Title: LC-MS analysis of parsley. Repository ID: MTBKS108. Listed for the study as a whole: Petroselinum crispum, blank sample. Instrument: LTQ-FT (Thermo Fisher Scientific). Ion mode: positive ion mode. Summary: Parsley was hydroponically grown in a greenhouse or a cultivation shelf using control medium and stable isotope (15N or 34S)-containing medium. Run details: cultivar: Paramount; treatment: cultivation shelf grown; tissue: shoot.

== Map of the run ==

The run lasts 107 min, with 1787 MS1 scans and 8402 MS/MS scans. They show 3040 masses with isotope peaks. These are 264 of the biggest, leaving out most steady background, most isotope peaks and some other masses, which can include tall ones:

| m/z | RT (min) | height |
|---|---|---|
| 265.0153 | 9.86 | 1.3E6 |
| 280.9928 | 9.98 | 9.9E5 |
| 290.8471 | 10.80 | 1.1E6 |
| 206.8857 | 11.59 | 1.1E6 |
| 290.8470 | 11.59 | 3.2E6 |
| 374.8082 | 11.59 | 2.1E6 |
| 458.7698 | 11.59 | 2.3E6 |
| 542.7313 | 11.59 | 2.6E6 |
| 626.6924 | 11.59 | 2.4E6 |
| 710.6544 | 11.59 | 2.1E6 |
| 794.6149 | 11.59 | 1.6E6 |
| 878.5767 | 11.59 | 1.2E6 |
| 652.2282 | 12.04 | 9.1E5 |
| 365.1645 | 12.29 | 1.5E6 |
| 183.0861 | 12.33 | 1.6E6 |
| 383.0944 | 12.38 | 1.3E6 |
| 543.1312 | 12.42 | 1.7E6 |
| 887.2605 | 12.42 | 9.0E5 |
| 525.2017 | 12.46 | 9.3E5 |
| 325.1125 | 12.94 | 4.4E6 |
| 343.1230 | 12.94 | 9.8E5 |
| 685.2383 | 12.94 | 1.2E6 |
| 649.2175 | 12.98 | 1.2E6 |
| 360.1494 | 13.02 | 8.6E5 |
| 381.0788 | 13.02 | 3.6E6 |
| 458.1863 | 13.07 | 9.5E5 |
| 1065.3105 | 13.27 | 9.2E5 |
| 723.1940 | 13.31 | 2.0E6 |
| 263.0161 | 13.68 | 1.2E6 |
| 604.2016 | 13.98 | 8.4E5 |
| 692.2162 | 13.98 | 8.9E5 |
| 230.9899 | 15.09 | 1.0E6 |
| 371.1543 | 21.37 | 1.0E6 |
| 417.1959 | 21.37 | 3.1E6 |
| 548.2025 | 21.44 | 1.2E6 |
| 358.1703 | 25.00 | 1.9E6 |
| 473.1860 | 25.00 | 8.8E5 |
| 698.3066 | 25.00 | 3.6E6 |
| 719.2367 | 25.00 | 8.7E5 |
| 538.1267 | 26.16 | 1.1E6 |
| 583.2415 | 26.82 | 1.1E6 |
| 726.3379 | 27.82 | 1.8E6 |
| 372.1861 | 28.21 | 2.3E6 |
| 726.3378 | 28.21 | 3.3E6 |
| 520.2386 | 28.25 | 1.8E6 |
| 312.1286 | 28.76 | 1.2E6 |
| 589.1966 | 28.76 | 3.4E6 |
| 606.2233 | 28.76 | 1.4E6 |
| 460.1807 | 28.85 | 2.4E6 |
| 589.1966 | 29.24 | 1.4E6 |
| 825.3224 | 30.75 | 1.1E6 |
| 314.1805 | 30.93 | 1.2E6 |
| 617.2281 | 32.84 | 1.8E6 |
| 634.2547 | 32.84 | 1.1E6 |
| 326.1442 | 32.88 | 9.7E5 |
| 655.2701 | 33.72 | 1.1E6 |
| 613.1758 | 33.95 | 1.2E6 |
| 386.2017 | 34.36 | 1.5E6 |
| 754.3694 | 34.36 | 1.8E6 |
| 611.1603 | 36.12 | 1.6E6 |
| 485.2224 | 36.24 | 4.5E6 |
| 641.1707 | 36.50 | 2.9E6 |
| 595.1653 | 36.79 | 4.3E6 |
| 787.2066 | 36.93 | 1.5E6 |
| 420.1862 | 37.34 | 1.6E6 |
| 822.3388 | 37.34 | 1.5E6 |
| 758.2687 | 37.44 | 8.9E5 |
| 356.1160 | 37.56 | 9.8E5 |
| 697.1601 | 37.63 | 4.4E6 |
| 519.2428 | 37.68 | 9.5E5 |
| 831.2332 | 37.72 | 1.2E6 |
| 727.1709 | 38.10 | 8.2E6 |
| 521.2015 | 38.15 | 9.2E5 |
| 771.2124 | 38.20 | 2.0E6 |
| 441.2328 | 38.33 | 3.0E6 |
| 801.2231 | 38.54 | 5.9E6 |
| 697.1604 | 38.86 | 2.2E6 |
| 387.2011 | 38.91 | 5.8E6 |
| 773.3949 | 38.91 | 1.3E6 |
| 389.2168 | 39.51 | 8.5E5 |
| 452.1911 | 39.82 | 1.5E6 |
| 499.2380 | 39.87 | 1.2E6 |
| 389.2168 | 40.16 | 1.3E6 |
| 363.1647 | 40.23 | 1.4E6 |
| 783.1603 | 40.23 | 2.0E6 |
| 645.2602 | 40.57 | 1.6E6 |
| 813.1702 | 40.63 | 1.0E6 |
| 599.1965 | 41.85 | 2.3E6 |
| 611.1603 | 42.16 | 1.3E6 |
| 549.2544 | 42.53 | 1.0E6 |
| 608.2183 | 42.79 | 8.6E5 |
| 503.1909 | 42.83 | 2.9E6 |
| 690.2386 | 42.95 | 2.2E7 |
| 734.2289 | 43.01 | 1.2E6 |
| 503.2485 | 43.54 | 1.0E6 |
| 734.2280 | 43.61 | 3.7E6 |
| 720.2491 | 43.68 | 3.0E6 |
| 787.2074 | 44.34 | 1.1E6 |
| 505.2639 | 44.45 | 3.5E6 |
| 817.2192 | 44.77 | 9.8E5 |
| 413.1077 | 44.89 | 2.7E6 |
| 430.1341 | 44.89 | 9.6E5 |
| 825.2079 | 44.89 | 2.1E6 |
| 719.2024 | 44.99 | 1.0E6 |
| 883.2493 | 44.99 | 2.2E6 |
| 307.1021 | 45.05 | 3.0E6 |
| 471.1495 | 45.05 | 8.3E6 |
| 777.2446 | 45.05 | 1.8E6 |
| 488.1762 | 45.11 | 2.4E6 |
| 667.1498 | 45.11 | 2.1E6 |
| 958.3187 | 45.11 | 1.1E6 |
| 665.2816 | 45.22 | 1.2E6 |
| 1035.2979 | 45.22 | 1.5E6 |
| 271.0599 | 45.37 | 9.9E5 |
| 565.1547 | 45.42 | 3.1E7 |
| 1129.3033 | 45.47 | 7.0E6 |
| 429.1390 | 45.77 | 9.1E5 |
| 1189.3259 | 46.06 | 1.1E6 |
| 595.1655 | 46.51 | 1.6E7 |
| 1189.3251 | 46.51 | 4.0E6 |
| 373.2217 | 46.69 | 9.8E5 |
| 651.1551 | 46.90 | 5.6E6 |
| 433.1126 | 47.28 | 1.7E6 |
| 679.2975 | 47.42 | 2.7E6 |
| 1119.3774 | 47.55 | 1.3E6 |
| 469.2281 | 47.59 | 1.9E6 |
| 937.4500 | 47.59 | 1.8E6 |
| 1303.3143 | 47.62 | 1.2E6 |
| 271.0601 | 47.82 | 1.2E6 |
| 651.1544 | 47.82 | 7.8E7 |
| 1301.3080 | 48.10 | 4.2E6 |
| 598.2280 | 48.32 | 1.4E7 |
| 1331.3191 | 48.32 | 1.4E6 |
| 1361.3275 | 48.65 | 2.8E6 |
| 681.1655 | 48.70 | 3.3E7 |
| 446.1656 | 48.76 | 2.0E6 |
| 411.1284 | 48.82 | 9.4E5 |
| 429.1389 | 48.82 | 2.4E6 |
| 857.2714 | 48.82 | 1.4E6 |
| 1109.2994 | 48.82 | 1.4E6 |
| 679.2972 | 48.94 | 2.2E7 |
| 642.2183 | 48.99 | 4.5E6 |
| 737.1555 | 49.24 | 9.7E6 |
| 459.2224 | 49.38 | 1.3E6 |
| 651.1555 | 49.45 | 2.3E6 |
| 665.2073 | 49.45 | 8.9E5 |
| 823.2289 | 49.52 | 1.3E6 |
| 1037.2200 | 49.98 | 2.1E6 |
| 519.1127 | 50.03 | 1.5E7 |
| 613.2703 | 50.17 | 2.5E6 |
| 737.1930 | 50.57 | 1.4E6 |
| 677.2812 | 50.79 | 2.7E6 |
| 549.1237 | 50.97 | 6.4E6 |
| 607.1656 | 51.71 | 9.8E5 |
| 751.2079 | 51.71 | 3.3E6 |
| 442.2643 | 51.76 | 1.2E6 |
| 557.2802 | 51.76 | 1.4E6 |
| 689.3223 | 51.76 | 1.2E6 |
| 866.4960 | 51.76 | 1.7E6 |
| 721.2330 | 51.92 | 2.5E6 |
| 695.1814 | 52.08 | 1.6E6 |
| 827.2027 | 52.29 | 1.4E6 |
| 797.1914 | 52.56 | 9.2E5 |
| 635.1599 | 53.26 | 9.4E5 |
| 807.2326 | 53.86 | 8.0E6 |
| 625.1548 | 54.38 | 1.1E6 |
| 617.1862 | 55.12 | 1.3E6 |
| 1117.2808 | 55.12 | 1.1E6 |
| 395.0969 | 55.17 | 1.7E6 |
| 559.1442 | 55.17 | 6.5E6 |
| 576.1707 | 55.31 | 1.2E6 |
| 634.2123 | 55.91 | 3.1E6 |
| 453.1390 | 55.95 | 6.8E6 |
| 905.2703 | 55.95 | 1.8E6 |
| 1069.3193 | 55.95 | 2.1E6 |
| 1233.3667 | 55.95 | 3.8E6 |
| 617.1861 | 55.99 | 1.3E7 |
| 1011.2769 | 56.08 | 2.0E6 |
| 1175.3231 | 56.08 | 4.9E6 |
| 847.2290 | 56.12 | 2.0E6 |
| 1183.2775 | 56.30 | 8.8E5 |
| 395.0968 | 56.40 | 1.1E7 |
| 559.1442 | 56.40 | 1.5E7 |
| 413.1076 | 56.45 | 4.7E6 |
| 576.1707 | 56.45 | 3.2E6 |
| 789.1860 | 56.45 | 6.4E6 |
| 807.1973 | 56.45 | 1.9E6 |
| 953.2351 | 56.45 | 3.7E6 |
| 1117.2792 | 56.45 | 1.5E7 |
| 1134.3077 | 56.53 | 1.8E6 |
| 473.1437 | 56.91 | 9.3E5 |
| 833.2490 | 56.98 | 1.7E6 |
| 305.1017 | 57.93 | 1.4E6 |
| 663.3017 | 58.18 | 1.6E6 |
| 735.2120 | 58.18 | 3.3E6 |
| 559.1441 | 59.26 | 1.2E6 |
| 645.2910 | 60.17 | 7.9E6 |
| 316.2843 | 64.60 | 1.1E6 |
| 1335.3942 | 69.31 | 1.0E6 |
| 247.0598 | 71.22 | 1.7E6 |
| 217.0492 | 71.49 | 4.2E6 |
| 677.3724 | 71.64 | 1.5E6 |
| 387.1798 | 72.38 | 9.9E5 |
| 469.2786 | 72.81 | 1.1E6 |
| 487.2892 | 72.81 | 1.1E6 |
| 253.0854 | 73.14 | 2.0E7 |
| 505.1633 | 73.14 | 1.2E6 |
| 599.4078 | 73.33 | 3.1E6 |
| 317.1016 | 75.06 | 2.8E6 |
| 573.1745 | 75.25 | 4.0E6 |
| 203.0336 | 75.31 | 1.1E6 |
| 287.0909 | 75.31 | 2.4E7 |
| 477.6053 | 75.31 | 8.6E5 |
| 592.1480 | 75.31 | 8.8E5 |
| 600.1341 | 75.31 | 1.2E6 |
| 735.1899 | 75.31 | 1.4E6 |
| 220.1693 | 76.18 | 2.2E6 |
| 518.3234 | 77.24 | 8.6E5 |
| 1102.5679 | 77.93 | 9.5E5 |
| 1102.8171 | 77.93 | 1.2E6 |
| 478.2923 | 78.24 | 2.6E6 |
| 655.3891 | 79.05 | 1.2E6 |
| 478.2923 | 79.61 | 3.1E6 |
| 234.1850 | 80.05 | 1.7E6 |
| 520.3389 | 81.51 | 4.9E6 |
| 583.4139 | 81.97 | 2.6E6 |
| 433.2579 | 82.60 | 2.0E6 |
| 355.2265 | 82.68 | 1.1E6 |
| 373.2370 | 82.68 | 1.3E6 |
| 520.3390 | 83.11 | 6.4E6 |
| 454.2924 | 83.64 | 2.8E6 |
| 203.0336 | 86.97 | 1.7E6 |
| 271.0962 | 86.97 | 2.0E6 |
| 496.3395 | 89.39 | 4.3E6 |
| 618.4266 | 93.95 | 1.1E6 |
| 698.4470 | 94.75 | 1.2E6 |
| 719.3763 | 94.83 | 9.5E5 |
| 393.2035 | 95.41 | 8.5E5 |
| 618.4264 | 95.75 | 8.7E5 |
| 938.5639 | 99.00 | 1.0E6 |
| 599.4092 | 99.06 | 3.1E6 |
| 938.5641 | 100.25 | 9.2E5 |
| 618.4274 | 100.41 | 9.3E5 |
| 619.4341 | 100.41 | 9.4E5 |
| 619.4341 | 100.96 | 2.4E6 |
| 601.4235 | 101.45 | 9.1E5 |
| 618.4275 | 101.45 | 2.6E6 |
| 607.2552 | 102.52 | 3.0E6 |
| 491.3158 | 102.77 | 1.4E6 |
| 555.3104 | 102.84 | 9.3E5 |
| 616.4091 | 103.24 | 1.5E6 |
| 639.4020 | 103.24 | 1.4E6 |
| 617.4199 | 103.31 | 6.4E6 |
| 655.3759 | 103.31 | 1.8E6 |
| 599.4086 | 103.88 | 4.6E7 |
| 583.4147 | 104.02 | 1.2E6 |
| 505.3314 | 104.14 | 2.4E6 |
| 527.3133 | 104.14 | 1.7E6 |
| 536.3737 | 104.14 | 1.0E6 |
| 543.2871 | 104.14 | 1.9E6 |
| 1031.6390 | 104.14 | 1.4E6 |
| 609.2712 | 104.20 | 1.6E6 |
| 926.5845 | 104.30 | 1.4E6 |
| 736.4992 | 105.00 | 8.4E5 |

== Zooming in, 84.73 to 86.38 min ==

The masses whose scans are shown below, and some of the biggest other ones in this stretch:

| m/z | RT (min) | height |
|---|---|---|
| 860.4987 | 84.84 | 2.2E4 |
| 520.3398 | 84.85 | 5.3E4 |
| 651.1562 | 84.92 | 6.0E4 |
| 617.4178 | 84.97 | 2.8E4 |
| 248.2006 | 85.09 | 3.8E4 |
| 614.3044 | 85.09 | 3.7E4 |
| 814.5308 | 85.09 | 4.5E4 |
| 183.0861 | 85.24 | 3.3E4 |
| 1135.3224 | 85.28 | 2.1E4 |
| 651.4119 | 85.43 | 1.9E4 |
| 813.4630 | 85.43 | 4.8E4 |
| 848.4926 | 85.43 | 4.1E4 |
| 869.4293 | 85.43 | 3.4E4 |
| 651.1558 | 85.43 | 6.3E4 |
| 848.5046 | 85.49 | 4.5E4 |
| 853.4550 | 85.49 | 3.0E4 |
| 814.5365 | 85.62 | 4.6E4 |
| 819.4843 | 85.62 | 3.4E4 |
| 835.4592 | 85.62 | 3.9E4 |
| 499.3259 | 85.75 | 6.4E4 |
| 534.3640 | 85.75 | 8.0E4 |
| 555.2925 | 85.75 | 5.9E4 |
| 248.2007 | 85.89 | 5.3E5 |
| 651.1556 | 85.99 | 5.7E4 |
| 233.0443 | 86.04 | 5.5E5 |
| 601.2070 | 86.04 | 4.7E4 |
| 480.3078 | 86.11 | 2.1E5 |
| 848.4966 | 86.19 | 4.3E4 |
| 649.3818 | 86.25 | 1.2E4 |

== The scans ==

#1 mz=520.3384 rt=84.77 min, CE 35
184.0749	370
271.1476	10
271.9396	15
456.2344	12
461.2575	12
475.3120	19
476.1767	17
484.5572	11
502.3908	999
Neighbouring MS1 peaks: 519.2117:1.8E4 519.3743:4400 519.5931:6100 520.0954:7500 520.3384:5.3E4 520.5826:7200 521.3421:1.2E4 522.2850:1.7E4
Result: Tentative composition C26H51NO7P+. Some main peaks are unassigned, so the spectrum may be mixed.

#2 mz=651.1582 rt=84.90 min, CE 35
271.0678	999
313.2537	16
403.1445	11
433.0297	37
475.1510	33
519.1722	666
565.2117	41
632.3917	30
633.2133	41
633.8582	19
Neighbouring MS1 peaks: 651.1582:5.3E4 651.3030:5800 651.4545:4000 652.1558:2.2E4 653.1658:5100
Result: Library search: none. Formula candidates: C24H38NaO15P2+, score 0.24; C26H37O15P2+, score 0.14.

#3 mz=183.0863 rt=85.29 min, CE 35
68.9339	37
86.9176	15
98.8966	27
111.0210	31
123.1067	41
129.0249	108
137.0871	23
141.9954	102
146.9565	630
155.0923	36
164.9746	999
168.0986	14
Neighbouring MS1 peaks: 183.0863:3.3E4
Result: Tentative composition C6H15O6+. Some main peaks are unassigned, so the spectrum may be mixed.

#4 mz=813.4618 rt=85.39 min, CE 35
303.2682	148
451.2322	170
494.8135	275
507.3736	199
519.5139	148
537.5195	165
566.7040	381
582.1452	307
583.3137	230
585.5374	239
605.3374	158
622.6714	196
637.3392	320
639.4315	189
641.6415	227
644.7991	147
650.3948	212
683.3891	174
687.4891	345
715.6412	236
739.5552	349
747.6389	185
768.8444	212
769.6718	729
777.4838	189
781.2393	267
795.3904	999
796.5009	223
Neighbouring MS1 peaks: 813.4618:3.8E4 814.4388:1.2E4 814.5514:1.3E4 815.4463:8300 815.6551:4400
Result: Tentative composition C42H69O15+. Some main peaks are unassigned, so the spectrum may be mixed.

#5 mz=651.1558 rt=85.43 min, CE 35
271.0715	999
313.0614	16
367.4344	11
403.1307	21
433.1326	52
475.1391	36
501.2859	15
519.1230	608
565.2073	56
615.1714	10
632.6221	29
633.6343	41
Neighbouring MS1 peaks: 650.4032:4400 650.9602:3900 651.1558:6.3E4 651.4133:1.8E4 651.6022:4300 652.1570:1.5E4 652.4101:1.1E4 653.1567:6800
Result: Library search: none. Formula candidates: C21H37N2O17P2+, score 0.45.

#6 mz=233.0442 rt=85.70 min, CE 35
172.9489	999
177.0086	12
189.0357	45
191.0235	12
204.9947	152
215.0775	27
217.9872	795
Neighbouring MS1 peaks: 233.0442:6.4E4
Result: Likely inorganic or metal-containing ion. A better scan would help confirm this.

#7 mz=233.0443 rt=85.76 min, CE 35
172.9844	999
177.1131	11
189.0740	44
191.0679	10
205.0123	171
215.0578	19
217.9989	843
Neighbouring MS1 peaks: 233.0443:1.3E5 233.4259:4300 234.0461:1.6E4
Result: Likely inorganic or metal-containing ion. A better scan would help confirm this.

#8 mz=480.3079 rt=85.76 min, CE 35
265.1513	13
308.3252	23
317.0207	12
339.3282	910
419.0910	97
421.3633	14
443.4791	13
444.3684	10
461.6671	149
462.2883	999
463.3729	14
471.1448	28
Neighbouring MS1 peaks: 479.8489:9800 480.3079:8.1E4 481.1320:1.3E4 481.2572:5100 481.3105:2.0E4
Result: Tentative composition C23H47NO7P+. A better scan would help confirm this. Some main peaks are unassigned, so the spectrum may be mixed.

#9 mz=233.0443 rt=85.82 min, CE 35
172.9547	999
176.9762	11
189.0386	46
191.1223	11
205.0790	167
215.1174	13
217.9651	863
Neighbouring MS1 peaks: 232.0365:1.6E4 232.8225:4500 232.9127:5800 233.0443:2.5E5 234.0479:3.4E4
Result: Likely inorganic or metal-containing ion.

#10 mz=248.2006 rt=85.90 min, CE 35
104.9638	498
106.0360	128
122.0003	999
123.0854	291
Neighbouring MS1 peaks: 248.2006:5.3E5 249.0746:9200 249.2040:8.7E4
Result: Tentative composition C16H26NO+. Some main peaks are unassigned, so the spectrum may be mixed.

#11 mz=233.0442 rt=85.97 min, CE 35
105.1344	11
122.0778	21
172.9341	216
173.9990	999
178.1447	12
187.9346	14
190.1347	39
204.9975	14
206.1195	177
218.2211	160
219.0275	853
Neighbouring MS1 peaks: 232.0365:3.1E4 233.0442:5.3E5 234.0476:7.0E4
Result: Likely inorganic or metal-containing ion. A better scan would help confirm this.

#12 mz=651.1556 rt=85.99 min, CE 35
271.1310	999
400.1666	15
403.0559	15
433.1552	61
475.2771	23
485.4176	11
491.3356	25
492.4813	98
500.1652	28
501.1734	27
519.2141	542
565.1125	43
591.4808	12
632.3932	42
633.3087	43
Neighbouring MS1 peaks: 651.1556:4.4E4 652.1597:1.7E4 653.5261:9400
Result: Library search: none. Formula candidates: C21H37N2O17P2+, score 0.14.

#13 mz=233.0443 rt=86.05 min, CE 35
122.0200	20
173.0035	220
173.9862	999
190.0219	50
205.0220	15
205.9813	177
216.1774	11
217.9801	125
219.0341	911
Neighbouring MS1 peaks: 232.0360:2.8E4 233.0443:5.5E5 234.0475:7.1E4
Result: Likely inorganic or metal-containing ion. A better scan would help confirm this.

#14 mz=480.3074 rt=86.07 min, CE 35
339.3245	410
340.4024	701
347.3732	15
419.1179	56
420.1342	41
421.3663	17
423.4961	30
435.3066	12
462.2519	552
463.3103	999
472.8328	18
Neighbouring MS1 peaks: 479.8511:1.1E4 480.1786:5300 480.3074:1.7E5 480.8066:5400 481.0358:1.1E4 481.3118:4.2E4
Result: Tentative composition C23H47NO7P+. A better scan would help confirm this.

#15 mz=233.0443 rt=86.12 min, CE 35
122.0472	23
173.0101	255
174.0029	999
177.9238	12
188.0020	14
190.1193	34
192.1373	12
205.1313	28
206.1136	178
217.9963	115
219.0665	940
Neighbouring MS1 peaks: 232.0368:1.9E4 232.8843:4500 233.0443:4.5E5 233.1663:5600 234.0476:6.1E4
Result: Likely inorganic or metal-containing ion. A better scan would help confirm this.

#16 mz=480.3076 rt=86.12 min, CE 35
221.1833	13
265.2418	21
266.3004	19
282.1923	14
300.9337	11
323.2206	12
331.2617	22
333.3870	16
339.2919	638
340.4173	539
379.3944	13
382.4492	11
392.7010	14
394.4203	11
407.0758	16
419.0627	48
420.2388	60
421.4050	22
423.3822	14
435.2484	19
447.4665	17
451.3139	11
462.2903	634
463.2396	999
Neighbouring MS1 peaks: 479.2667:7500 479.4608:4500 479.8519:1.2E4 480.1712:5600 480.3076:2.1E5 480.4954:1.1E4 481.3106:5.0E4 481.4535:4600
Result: Level 3: LPE 18:1 | C23H46NO7P | [M+H]+.

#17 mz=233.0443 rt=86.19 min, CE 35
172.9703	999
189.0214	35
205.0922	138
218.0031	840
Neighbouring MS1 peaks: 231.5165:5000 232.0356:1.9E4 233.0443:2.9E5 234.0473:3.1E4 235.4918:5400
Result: Likely inorganic or metal-containing ion. A better scan would help confirm this.

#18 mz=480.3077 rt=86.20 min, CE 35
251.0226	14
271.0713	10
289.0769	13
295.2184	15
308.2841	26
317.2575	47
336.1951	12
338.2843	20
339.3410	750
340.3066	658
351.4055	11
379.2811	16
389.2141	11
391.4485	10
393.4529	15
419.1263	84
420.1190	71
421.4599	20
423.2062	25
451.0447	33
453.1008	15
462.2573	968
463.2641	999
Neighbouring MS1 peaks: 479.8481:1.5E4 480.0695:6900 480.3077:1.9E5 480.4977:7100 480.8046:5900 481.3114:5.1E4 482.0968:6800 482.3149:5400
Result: Tentative composition C23H47NO7P+. A better scan would help confirm this. Some main peaks are unassigned, so the spectrum may be mixed.

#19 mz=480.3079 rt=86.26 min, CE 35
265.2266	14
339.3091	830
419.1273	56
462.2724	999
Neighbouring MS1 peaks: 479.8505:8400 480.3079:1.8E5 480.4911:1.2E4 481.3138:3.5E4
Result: Tentative composition C23H47NO7P+. A better scan would help confirm this.

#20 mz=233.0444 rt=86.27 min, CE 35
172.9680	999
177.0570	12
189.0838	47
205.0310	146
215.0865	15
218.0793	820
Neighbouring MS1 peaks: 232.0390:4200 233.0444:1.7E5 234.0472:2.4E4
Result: Likely inorganic or metal-containing ion. A better scan would help confirm this.

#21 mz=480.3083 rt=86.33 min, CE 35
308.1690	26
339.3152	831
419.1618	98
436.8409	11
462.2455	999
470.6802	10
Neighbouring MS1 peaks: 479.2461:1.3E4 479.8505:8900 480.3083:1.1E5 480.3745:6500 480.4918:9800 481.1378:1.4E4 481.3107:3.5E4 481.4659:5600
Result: Tentative composition C23H47NO7P+. Some main peaks are unassigned, so the spectrum may be mixed.

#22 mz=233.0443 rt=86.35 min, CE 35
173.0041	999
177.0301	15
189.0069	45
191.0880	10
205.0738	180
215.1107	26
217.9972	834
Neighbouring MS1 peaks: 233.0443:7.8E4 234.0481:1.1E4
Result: Likely inorganic or metal-containing ion. A better scan would help confirm this.

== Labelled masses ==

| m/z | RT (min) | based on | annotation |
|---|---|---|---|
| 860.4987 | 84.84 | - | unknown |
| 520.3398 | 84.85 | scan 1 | tentatively C26H51NO7P+ (the spectrum may be mixed) |
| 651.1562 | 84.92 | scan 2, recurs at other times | unknown (perhaps background, or a peak's tail) |
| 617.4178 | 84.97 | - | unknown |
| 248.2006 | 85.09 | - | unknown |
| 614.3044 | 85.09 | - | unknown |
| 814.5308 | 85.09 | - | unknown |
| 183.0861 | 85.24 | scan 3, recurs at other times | tentatively C6H15O6+ (the spectrum may be mixed) (perhaps background, or a peak's tail) |
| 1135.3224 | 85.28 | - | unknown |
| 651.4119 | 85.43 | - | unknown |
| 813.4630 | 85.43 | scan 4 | tentatively C42H69O15+ (the spectrum may be mixed) |
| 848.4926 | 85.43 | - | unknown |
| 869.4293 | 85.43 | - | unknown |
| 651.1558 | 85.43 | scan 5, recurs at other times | unknown (perhaps background, or a peak's tail) |
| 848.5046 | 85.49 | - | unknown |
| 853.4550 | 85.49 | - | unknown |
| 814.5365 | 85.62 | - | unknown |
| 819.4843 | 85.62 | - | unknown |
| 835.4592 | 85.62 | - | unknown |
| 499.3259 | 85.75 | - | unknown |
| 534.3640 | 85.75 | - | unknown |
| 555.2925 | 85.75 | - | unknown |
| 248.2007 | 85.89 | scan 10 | tentatively C16H26NO+ (the spectrum may be mixed) |
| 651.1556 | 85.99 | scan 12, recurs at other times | unknown (perhaps background, or a peak's tail) |
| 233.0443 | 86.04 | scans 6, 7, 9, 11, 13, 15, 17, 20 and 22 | probably an inorganic or metal-containing ion |
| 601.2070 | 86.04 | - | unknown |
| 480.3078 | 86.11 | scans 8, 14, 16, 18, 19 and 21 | LPE 18:1, C23H46NO7P [M+H]+ |
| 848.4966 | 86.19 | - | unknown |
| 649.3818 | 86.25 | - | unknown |